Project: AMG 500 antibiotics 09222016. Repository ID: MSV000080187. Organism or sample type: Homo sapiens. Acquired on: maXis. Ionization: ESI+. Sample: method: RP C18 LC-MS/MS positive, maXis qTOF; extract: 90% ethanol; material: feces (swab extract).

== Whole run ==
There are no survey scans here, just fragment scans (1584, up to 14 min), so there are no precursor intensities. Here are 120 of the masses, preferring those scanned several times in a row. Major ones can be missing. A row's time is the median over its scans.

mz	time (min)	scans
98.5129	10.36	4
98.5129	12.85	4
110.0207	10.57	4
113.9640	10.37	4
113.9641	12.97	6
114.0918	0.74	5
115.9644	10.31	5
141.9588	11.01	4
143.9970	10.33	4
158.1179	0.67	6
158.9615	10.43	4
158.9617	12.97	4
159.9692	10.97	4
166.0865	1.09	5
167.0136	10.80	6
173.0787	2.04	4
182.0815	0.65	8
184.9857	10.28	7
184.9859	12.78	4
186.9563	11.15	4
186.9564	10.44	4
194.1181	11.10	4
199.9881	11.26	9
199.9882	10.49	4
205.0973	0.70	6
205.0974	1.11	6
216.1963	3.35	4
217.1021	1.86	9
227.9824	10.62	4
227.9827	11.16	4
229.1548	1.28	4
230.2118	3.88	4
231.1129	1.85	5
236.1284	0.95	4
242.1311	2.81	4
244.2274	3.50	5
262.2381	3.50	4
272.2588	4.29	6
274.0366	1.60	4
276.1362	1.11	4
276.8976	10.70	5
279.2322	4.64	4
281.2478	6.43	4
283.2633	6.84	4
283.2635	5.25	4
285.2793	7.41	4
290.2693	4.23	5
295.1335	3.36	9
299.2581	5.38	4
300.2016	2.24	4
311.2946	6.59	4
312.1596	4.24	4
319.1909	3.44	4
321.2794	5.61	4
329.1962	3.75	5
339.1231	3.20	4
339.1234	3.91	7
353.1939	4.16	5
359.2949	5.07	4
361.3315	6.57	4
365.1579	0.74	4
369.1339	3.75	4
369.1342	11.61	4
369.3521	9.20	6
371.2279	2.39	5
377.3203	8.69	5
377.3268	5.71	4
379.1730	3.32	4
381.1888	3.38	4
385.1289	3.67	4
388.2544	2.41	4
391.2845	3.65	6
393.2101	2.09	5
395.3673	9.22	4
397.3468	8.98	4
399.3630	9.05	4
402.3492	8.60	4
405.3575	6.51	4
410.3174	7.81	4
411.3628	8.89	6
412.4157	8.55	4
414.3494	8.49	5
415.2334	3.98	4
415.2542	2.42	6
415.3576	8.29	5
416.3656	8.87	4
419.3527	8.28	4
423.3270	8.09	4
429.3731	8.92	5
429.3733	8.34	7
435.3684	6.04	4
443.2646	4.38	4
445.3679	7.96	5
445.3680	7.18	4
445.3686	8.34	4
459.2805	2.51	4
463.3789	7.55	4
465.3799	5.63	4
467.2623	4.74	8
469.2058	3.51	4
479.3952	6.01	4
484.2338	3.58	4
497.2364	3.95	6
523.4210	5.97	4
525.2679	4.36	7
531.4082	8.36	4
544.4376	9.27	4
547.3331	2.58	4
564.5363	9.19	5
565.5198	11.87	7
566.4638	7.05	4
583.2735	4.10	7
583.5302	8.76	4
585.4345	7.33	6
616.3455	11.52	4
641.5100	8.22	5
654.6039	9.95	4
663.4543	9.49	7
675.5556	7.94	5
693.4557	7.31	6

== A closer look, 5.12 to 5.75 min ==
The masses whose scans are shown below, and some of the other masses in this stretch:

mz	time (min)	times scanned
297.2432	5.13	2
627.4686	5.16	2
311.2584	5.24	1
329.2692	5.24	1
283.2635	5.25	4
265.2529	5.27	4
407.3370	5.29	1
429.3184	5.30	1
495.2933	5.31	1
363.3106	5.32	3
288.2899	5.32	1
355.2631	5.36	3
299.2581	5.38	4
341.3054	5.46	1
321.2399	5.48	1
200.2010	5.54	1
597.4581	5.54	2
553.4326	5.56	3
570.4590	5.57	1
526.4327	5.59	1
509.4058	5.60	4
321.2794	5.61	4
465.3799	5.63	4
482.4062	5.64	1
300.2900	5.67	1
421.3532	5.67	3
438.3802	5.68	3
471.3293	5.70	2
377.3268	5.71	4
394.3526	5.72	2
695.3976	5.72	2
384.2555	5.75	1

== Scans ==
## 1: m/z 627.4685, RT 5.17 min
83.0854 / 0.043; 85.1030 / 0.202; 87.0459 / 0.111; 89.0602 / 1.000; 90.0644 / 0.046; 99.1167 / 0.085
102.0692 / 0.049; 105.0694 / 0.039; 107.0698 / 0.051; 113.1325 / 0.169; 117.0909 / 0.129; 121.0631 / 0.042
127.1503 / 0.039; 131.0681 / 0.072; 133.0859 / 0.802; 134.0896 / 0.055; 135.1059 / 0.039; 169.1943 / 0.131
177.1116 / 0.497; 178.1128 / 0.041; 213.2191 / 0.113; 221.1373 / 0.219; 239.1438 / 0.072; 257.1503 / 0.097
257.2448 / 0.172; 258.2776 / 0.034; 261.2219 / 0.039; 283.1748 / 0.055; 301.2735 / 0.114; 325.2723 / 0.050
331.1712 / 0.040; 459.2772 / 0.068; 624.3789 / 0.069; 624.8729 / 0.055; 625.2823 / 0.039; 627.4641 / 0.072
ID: Tentatively CCCCCCCCCCCCOCCOCCOCCOCCOCCOCCOCCOCCOCCOCCO or a related isomer (C32H66O11, [M+H]+). Estimated probability 0.52. Likely class: Organooxygen compounds.
Candidates for C32H66O11 [M+H]+, with the chance of each: CCCCCCCCCCCCOCCOCCOCCOCCOCCOCCOCCOCCOCCOCCO (0.31); none of these (0.69)
Peak assignments: 83.0854 C6H11+; 89.0602 C4H9O2+; 99.1167 C7H15+; 107.0698 C4H11O3+; 113.1325 C8H17+; 117.0909 C6H13O2+; 133.0859 C6H13O3+; 177.1116 C8H17O4+; 239.1438 C17H19O+; 283.1748 C12H27O7+; 301.2735 C18H37O3+; 627.4641 C32H67O11+ precursor

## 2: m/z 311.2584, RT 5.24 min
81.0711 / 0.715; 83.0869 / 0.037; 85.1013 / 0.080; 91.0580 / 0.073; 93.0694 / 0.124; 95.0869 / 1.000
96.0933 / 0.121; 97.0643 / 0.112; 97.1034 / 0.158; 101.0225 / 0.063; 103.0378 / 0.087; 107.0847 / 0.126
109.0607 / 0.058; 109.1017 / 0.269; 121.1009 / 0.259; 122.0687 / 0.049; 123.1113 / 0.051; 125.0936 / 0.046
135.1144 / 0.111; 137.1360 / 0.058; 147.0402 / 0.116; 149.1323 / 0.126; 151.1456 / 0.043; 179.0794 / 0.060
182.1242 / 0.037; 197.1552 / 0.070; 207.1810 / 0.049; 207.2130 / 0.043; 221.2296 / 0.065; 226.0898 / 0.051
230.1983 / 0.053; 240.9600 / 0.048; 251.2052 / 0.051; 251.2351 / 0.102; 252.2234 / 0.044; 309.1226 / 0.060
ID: Composition C19H35O3+; not identified further. A better scan would help confirm this.

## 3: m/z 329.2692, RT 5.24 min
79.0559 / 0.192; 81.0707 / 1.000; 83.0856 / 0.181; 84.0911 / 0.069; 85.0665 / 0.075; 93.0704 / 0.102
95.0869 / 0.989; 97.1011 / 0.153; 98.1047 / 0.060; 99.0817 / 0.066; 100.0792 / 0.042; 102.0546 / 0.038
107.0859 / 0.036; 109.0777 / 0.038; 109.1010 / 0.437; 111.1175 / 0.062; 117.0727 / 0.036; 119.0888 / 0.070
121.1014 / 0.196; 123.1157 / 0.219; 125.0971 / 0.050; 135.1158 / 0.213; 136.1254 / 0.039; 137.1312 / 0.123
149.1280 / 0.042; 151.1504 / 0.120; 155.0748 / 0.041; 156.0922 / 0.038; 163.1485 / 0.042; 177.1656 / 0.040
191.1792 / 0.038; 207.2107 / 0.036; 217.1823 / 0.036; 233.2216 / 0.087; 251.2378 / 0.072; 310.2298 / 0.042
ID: Tentative composition C19H37O4+. The call may need more than this one scan. Estimated probability 0.69.
Peak assignments: 81.0707 C6H9+; 83.0856 C6H11+; 93.0704 C7H9+; 97.1011 C7H13+; 109.1010 C8H13+; 111.1175 C8H15+; 121.1014 C9H13+; 125.0971 C8H13O+; 163.1485 C12H19+; 251.2378 C17H31O+ loss of C2H6O3

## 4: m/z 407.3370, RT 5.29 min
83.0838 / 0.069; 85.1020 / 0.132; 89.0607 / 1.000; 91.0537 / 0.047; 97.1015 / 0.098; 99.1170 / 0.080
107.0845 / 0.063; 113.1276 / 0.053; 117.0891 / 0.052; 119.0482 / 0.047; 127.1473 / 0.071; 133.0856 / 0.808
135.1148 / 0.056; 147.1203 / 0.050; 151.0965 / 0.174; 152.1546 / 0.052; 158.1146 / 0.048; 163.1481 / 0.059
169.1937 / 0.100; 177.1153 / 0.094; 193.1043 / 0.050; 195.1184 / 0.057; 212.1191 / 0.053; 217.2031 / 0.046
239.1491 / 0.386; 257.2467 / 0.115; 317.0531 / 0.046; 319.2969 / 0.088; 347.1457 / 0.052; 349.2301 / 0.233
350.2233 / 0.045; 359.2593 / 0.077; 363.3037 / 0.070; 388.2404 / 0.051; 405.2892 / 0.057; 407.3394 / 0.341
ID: Tentatively Laureth-5, CCCCCCCCCCCCOCCOCCOCCOCCOCCO or a related isomer (C22H46O6, [M+H]+). A better scan would help confirm this. Estimated probability 0.54.
Candidates for C22H46O6 [M+H]+, with the chance of each: Laureth-5, CCCCCCCCCCCCOCCOCCOCCOCCOCCO (0.29); CCCCCCCC(C)CCCOCCOCCOCCOCCOCCO (0.04); CCCCCCCCCC(C)COCCOCCOCCOCCOCCO (0.04); CCCC(C)CCCCCCCOCCOCCOCCOCCOCCO (0.03); CCCCCCCCC(C)CCOCCOCCOCCOCCOCCO (0.03); none of these (0.57)
Peak assignments: 85.1020 C6H13+; 91.0537 C7H7+; 97.1015 C7H13+; 99.1170 C7H15+; 151.0965 C6H15O4+; 163.1481 C12H19+; 239.1491 C10H23O6+; 407.3394 C22H47O6+ precursor

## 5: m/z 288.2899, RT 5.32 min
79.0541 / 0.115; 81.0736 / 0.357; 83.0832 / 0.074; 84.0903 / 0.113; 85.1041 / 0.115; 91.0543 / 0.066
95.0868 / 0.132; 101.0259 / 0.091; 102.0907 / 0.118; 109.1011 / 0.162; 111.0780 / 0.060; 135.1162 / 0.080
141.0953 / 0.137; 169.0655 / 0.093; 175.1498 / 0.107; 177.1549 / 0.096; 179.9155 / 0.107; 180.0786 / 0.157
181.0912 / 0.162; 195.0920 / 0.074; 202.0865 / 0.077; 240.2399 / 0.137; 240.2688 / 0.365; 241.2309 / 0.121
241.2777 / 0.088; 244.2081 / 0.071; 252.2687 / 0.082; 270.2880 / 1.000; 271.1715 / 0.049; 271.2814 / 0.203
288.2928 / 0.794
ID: Small ions: 79.0541 C6H7+. No confident formula. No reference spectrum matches.

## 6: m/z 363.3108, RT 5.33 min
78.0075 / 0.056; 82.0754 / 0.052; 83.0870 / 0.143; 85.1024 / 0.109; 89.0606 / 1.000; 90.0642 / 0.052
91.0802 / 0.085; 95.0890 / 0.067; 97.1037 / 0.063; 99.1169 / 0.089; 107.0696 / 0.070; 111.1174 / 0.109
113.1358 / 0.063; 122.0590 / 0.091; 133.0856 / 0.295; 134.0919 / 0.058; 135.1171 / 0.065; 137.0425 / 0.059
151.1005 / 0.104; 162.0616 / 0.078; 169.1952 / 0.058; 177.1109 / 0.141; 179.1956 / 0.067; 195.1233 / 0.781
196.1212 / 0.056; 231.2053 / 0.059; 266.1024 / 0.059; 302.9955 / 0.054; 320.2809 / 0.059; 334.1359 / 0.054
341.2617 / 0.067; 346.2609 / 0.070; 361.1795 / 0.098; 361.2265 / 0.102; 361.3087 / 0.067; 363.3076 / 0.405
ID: Tentatively 3,6,9,12-Tetraoxatetracosan-1-ol, CCCCCCCCCCCCOCCOCCOCCOCCO or a related isomer (C20H42O5, [M+H]+). Estimated probability 0.55. Likely class: Organooxygen compounds. A better scan would help confirm this.
Candidates for C20H42O5 [M+H]+, with the chance of each: 3,6,9,12-Tetraoxatetracosan-1-ol, CCCCCCCCCCCCOCCOCCOCCOCCO (0.27); 2-[2-[2-[2-(3-methylundecoxy)ethoxy]ethoxy]ethoxy]ethanol, CCCCCCCCC(C)CCOCCOCCOCCOCCO (0.03); none of these (0.70)
Peak assignments: 99.1169 C7H15+; 107.0696 C4H11O3+; 111.1174 C8H15+; 135.1171 C10H15+; 169.1952 C12H25+; 195.1233 C8H19O5+; 363.3076 C20H43O5+ precursor

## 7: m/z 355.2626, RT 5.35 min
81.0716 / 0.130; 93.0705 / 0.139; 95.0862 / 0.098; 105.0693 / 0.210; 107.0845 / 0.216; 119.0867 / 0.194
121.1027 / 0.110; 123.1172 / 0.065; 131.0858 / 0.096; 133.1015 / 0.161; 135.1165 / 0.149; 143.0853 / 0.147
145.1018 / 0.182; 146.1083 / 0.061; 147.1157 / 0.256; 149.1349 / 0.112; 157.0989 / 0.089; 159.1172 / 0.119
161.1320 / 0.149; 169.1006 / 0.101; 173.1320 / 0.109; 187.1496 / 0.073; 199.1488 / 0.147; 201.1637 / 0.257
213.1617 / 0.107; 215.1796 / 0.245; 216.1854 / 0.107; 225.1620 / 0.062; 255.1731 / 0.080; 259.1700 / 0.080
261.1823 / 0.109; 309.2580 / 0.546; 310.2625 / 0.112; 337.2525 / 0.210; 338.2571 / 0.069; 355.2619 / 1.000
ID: Likely formula C24H38O4 ([M+H-2H2O]+, ion C24H35O2+). Estimated probability 0.74. Likely class: Steroids and steroid derivatives.
Candidates for C24H38O4 [M+H-2H2O]+, with the chance of each: 12-Ketolithocholic acid, CC(CCC(=O)O)C1CCC2C3CCC4CC(O)CCC4(C)C3CC(=O)C12C (0.25); none of these (0.75)
Peak assignments: 93.0705 C7H9+; 95.0862 C7H11+; 105.0693 C8H9+; 119.0867 C9H11+; 123.1172 C9H15+; 131.0858 C10H11+; 133.1015 C10H13+; 135.1165 C10H15+; 143.0853 C11H11+; 145.1018 C11H13+; 146.1083 C11H14+•; 159.1172 C12H15+; 161.1320 C12H17+; 169.1006 C13H13+; 173.1320 C13H17+; 199.1488 C15H19+; 201.1637 C15H21+; 215.1796 C16H23+; 259.1700 C17H23O2+ loss of C7H12; 309.2580 C23H33+ loss of CH2O2; 337.2525 C24H33O+ loss of H2O; 355.2619 C24H35O2+ precursor

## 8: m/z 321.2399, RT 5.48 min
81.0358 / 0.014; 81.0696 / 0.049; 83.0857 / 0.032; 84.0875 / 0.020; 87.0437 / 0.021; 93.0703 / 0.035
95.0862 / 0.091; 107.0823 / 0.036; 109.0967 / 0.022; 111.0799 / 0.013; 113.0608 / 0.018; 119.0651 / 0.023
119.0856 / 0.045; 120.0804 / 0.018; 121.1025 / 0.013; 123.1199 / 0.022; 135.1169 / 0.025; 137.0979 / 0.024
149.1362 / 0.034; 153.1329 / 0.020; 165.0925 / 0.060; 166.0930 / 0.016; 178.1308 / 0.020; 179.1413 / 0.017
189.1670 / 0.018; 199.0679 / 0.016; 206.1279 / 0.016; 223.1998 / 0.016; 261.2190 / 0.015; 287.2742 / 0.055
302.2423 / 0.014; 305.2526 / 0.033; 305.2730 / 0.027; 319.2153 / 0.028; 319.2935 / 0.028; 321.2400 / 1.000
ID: Neutral losses: C2H4O2 to 261.2190. Small ions: 119.0856 C9H11+, 95.0862 C7H11+, 93.0703 C7H9+, 87.0437 C4H7O2+, 83.0857 C6H11+, 81.0696 C6H9+. No confident formula. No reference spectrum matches.

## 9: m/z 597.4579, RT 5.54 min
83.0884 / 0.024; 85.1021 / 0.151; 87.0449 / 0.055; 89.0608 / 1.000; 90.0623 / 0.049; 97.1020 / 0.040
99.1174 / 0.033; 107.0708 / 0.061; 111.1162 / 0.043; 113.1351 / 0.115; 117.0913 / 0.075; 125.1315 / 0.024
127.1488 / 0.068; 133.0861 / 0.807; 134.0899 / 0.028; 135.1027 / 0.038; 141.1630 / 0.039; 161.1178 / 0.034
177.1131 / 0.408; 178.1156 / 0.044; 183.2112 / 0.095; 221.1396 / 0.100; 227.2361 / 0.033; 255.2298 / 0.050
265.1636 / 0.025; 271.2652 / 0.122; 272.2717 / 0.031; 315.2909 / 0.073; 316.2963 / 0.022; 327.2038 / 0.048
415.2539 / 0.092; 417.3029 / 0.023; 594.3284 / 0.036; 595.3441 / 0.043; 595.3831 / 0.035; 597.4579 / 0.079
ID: Likely formula C31H64O10 ([M+H]+, ion C31H65O10+). Estimated probability 0.91. Likely class: Organooxygen compounds. A better scan would help confirm this.
Candidates for C31H64O10 [M+H]+, with the chance of each: CCCCCCCCCCCCCOCCOCCOCCOCCOCCOCCOCCOCCOCCO (0.23); CC(C)CCCCCCCCCCOCCOCCOCCOCCOCCOCCOCCOCCOCCO (0.04); CCCCCCCCCCC(C)COCCOCCOCCOCCOCCOCCOCCOCCOCCO (0.03); none of these (0.70)
Peak assignments: 85.1021 C6H13+; 87.0449 C4H7O2+; 89.0608 C4H9O2+; 97.1020 C7H13+; 107.0708 C4H11O3+; 111.1162 C8H15+; 117.0913 C6H13O2+; 127.1488 C9H19+; 133.0861 C6H13O3+; 177.1131 C8H17O4+; 183.2112 C13H27+; 221.1396 C10H21O5+; 415.2539 C18H39O10+; 597.4579 C31H65O10+ precursor

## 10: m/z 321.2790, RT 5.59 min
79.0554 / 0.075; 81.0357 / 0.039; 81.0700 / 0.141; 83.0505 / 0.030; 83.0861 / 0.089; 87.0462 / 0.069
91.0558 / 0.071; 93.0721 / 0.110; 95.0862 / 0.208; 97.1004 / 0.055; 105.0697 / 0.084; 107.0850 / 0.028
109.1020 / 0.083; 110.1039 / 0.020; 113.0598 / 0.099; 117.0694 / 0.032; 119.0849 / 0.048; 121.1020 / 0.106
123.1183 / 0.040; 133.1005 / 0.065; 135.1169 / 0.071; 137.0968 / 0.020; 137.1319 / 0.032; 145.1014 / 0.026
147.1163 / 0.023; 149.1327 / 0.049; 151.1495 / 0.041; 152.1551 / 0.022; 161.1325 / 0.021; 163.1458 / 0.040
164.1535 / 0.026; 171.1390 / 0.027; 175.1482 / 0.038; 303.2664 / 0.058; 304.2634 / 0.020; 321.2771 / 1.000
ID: Small ions: 161.1325 C12H17+, 149.1327 C11H17+, 137.0968 C9H13O+, 135.1169 C10H15+, 113.0598 C6H9O2+, 105.0697 C8H9+, 95.0862 C7H11+, 83.0861 C6H11+, 81.0700 C6H9+. No confident formula. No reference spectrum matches.

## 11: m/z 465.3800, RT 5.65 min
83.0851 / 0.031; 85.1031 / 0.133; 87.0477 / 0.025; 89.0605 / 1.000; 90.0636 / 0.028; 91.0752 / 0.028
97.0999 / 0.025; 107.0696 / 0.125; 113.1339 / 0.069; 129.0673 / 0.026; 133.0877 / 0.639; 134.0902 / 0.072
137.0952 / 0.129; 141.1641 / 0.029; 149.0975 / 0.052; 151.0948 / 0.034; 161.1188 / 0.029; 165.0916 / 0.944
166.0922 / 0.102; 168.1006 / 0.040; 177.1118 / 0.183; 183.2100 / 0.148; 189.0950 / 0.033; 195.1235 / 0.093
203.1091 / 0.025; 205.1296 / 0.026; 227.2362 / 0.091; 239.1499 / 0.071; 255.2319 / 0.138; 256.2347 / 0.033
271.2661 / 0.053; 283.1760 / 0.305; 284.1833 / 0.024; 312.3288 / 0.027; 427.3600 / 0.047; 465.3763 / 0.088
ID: Tentatively CCCCCCCCCCCCCOCCOCCOCCOCCOCCOCCO or a related isomer (C25H52O7, [M+H]+). Estimated probability 0.50. Likely class: Organooxygen compounds.
Candidates for C25H52O7 [M+H]+, with the chance of each: CCCCCCCCCCCCCOCCOCCOCCOCCOCCOCCO (0.38); CC(C)CCCCCCCCCCOCCOCCOCCOCCOCCOCCO (0.06); none of these (0.56)
Peak assignments: 107.0696 C4H11O3+; 165.0916 C10H13O2+; 195.1235 C8H19O5+; 239.1499 C10H23O6+; 255.2319 C16H31O2+; 283.1760 C12H27O7+; 465.3763 C25H53O7+ precursor

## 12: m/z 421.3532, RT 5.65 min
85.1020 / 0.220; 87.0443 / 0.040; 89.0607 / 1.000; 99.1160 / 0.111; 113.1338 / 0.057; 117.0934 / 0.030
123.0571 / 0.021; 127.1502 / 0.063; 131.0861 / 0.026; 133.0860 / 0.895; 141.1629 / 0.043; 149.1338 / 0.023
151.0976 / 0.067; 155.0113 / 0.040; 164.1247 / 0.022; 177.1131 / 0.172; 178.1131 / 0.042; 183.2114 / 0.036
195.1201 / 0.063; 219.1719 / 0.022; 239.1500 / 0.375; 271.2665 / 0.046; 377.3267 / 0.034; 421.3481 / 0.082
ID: Likely formula C23H48O6 ([M+H]+, ion C23H49O6+). Estimated probability 0.91. Likely class: Organooxygen compounds. A better scan would help confirm this.
Candidates for C23H48O6 [M+H]+, with the chance of each: 2-[2-[2-[2-(2-tridecoxyethoxy)ethoxy]ethoxy]ethoxy]ethanol, CCCCCCCCCCCCCOCCOCCOCCOCCOCCO (0.44); none of these (0.56)
Peak assignments: 85.1020 C6H13+; 99.1160 C7H15+; 151.0976 C6H15O4+; 239.1500 C10H23O6+; 421.3481 C23H49O6+ precursor

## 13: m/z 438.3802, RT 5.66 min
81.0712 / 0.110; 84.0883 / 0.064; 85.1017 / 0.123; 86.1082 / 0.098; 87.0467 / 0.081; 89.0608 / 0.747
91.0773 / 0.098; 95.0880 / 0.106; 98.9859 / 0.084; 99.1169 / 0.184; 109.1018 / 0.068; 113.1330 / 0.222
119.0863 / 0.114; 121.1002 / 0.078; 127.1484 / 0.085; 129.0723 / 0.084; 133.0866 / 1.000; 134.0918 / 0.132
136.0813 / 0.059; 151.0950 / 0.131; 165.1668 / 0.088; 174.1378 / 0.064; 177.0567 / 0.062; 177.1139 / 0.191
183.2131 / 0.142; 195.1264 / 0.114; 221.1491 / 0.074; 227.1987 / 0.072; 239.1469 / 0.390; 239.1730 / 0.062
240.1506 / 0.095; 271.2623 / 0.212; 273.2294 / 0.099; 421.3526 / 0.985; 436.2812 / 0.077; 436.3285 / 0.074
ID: Appears at about the same time as scan 12, and together they fit one molecule, C23H48O6, as [M+H]+ there and [M+NH4]+ here. The ion is then C23H52NO6+.
Peak assignments: 85.1017 C6H13+; 99.1169 C7H15+; 109.1018 C8H13+; 113.1330 C8H17+; 119.0863 C9H11+; 127.1484 C9H19+; 421.3526 C23H49O6+ loss of NH3

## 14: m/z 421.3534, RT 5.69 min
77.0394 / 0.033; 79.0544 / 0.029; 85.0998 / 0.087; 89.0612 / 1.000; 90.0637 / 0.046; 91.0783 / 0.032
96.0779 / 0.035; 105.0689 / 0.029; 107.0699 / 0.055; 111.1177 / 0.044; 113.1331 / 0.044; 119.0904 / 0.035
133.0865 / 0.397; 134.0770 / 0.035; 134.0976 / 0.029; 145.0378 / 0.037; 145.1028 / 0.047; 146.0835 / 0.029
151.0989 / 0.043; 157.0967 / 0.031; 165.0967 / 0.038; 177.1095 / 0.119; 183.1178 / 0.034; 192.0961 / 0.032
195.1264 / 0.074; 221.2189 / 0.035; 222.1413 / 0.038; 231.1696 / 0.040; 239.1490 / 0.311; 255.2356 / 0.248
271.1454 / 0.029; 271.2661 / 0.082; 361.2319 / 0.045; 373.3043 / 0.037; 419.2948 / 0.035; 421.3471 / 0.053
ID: Composition C23H49O6+; not identified further. A better scan would help confirm this. Much of the strong signal is not assigned to this ion.

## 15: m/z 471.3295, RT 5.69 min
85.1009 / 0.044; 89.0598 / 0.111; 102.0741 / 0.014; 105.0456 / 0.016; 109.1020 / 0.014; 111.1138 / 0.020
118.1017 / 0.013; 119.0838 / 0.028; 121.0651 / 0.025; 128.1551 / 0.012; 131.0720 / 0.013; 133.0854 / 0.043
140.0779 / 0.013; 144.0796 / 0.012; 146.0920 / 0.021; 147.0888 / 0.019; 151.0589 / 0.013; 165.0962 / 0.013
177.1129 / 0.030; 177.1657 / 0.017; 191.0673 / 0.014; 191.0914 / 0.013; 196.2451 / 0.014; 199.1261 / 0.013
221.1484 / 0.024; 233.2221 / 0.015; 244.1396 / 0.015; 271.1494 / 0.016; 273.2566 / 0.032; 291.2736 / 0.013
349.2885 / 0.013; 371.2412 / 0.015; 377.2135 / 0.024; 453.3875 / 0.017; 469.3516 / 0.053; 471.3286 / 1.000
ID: Tentative composition C24H48NaO7+.

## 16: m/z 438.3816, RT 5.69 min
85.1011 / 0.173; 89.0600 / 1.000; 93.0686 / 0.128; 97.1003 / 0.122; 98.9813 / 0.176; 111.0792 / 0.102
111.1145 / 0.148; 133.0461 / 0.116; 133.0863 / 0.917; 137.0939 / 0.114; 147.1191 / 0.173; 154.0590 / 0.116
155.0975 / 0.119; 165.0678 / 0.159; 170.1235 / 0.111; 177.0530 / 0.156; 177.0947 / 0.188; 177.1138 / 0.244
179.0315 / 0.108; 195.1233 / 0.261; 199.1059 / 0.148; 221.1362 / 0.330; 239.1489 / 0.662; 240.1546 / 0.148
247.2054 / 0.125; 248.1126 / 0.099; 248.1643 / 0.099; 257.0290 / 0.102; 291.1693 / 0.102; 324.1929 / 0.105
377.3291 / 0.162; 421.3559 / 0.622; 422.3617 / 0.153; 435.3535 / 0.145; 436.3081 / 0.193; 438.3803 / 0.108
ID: Appears at about the same time as scan 12, and the two masses fit one molecule, C23H48O6, as [M+H]+ there and [M+NH4]+ here. Going by this scan only: Neutral losses: NH3 to 421.3559. Small ions: 133.0863 C6H13O3+, 89.0600 C4H9O2+, 85.1011 C6H13+. No confident formula. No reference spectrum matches.

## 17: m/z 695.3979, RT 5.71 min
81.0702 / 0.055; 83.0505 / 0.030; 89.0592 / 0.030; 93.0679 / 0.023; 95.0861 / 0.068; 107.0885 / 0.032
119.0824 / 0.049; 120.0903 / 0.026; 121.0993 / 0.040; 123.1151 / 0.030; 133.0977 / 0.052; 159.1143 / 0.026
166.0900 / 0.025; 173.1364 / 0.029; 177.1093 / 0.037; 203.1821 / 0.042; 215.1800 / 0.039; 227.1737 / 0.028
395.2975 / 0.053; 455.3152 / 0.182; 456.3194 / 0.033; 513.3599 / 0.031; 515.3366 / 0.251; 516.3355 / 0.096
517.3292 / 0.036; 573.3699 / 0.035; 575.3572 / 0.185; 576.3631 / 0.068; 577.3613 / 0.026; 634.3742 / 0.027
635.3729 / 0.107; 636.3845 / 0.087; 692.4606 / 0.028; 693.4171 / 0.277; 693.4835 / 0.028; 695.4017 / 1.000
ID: Small ions: 133.0977 C5H13N2O2+, 95.0861 C7H11+, 81.0702 C6H9+. No confident formula. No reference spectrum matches.

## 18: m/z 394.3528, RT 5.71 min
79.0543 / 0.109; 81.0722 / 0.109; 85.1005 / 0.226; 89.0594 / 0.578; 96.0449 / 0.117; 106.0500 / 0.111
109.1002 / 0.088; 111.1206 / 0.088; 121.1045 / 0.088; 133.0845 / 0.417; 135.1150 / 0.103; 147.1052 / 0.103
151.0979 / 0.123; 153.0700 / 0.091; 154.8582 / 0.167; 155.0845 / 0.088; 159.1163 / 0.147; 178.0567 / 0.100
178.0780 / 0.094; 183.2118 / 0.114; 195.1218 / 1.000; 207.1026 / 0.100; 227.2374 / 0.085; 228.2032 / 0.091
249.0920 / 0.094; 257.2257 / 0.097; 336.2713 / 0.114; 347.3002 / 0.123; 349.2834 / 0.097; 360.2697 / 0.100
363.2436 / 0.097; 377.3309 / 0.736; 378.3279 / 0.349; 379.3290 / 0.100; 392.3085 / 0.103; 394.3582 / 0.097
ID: Tentative composition C21H48NO5+.

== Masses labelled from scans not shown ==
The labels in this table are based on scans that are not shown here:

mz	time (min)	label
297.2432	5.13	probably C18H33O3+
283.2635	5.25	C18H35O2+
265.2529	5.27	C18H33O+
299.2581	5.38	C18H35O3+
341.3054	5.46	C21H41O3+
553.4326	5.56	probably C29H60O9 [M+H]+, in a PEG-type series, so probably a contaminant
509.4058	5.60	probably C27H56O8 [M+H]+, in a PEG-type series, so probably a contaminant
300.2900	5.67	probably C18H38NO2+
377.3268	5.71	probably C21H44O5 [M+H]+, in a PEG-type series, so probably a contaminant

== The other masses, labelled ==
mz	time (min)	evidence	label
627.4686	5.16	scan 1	tentatively CCCCCCCCCCCCOCCOCCOCCOCCOCCOCCOCCOCCOCCOCCO or an isomer, C32H66O11 [M+H]+, usually a lab contaminant
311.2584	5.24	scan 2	probably C19H35O3+
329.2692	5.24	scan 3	tentatively C19H37O4+
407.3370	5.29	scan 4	tentatively Laureth-5 or an isomer, C22H46O6 [M+H]+, usually a lab contaminant
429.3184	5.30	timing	probably [M+Na]+ of the molecule that gives 407.3370 (tentatively Laureth-5 or an isomer), usually a lab contaminant
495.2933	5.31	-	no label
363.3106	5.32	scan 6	tentatively 3,6,9,12-Tetraoxatetracosan-1-ol or an isomer, C20H42O5 [M+H]+, usually a lab contaminant
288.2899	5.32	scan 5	no label
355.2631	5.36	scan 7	probably C24H38O4 [M+H-2H2O]+
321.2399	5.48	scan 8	no label
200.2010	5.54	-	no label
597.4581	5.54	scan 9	probably C31H64O10 [M+H]+, in a PEG-type series, so probably a contaminant
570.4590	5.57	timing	probably [M+NH4]+ of the molecule that gives 553.4326 (C29H60O9), in a PEG-type series, so probably a contaminant
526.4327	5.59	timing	probably [M+NH4]+ of the molecule that gives 509.4058 (C27H56O8), in a PEG-type series, so probably a contaminant
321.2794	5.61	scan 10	no label
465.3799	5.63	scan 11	tentatively CCCCCCCCCCCCCOCCOCCOCCOCCOCCOCCO or an isomer, C25H52O7 [M+H]+, usually a lab contaminant
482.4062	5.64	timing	probably [M+NH4]+ of the molecule that gives 465.3799 (tentatively CCCCCCCCCCCCCOCCOCCOCCOCCOCCOCCO or an isomer), usually a lab contaminant
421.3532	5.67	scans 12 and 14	probably C23H48O6 [M+H]+, in a PEG-type series, so probably a contaminant
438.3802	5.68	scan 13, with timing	probably [M+NH4]+ of the molecule that gives 421.3532 (C23H48O6), in a PEG-type series, so probably a contaminant
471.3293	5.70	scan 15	tentatively C24H48NaO7+
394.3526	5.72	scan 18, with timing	probably [M+NH4]+ of the molecule that gives 377.3268 (C21H44O5), in a PEG-type series, so probably a contaminant
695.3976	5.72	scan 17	no label
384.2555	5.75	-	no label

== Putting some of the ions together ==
- At 5.29 min, 2 masses probably come from one molecule, tentatively Laureth-5 or an isomer (C22H46O6), usually a lab contaminant: 407.3370 [M+H]+ and 429.3184 [M+Na]+.
- At 5.56 min, 2 masses probably come from one molecule, C29H60O9, in a PEG-type series, so probably a contaminant: 553.4326 [M+H]+ and 570.4590 [M+NH4]+.
- At 5.60 min, 2 masses probably come from one molecule, C27H56O8, in a PEG-type series, so probably a contaminant: 509.4058 [M+H]+ and 526.4327 [M+NH4]+.
- At 5.63 min, 2 masses probably come from one molecule, tentatively CCCCCCCCCCCCCOCCOCCOCCOCCOCCOCCO or an isomer (C25H52O7), usually a lab contaminant: 465.3799 [M+H]+ and 482.4062 [M+NH4]+.
- At 5.67 min, 2 masses probably come from one molecule, C23H48O6, in a PEG-type series, so probably a contaminant: 421.3532 [M+H]+ and 438.3802 [M+NH4]+.
- At 5.71 min, 2 masses probably come from one molecule, C21H44O5, in a PEG-type series, so probably a contaminant: 377.3268 [M+H]+ and 394.3526 [M+NH4]+.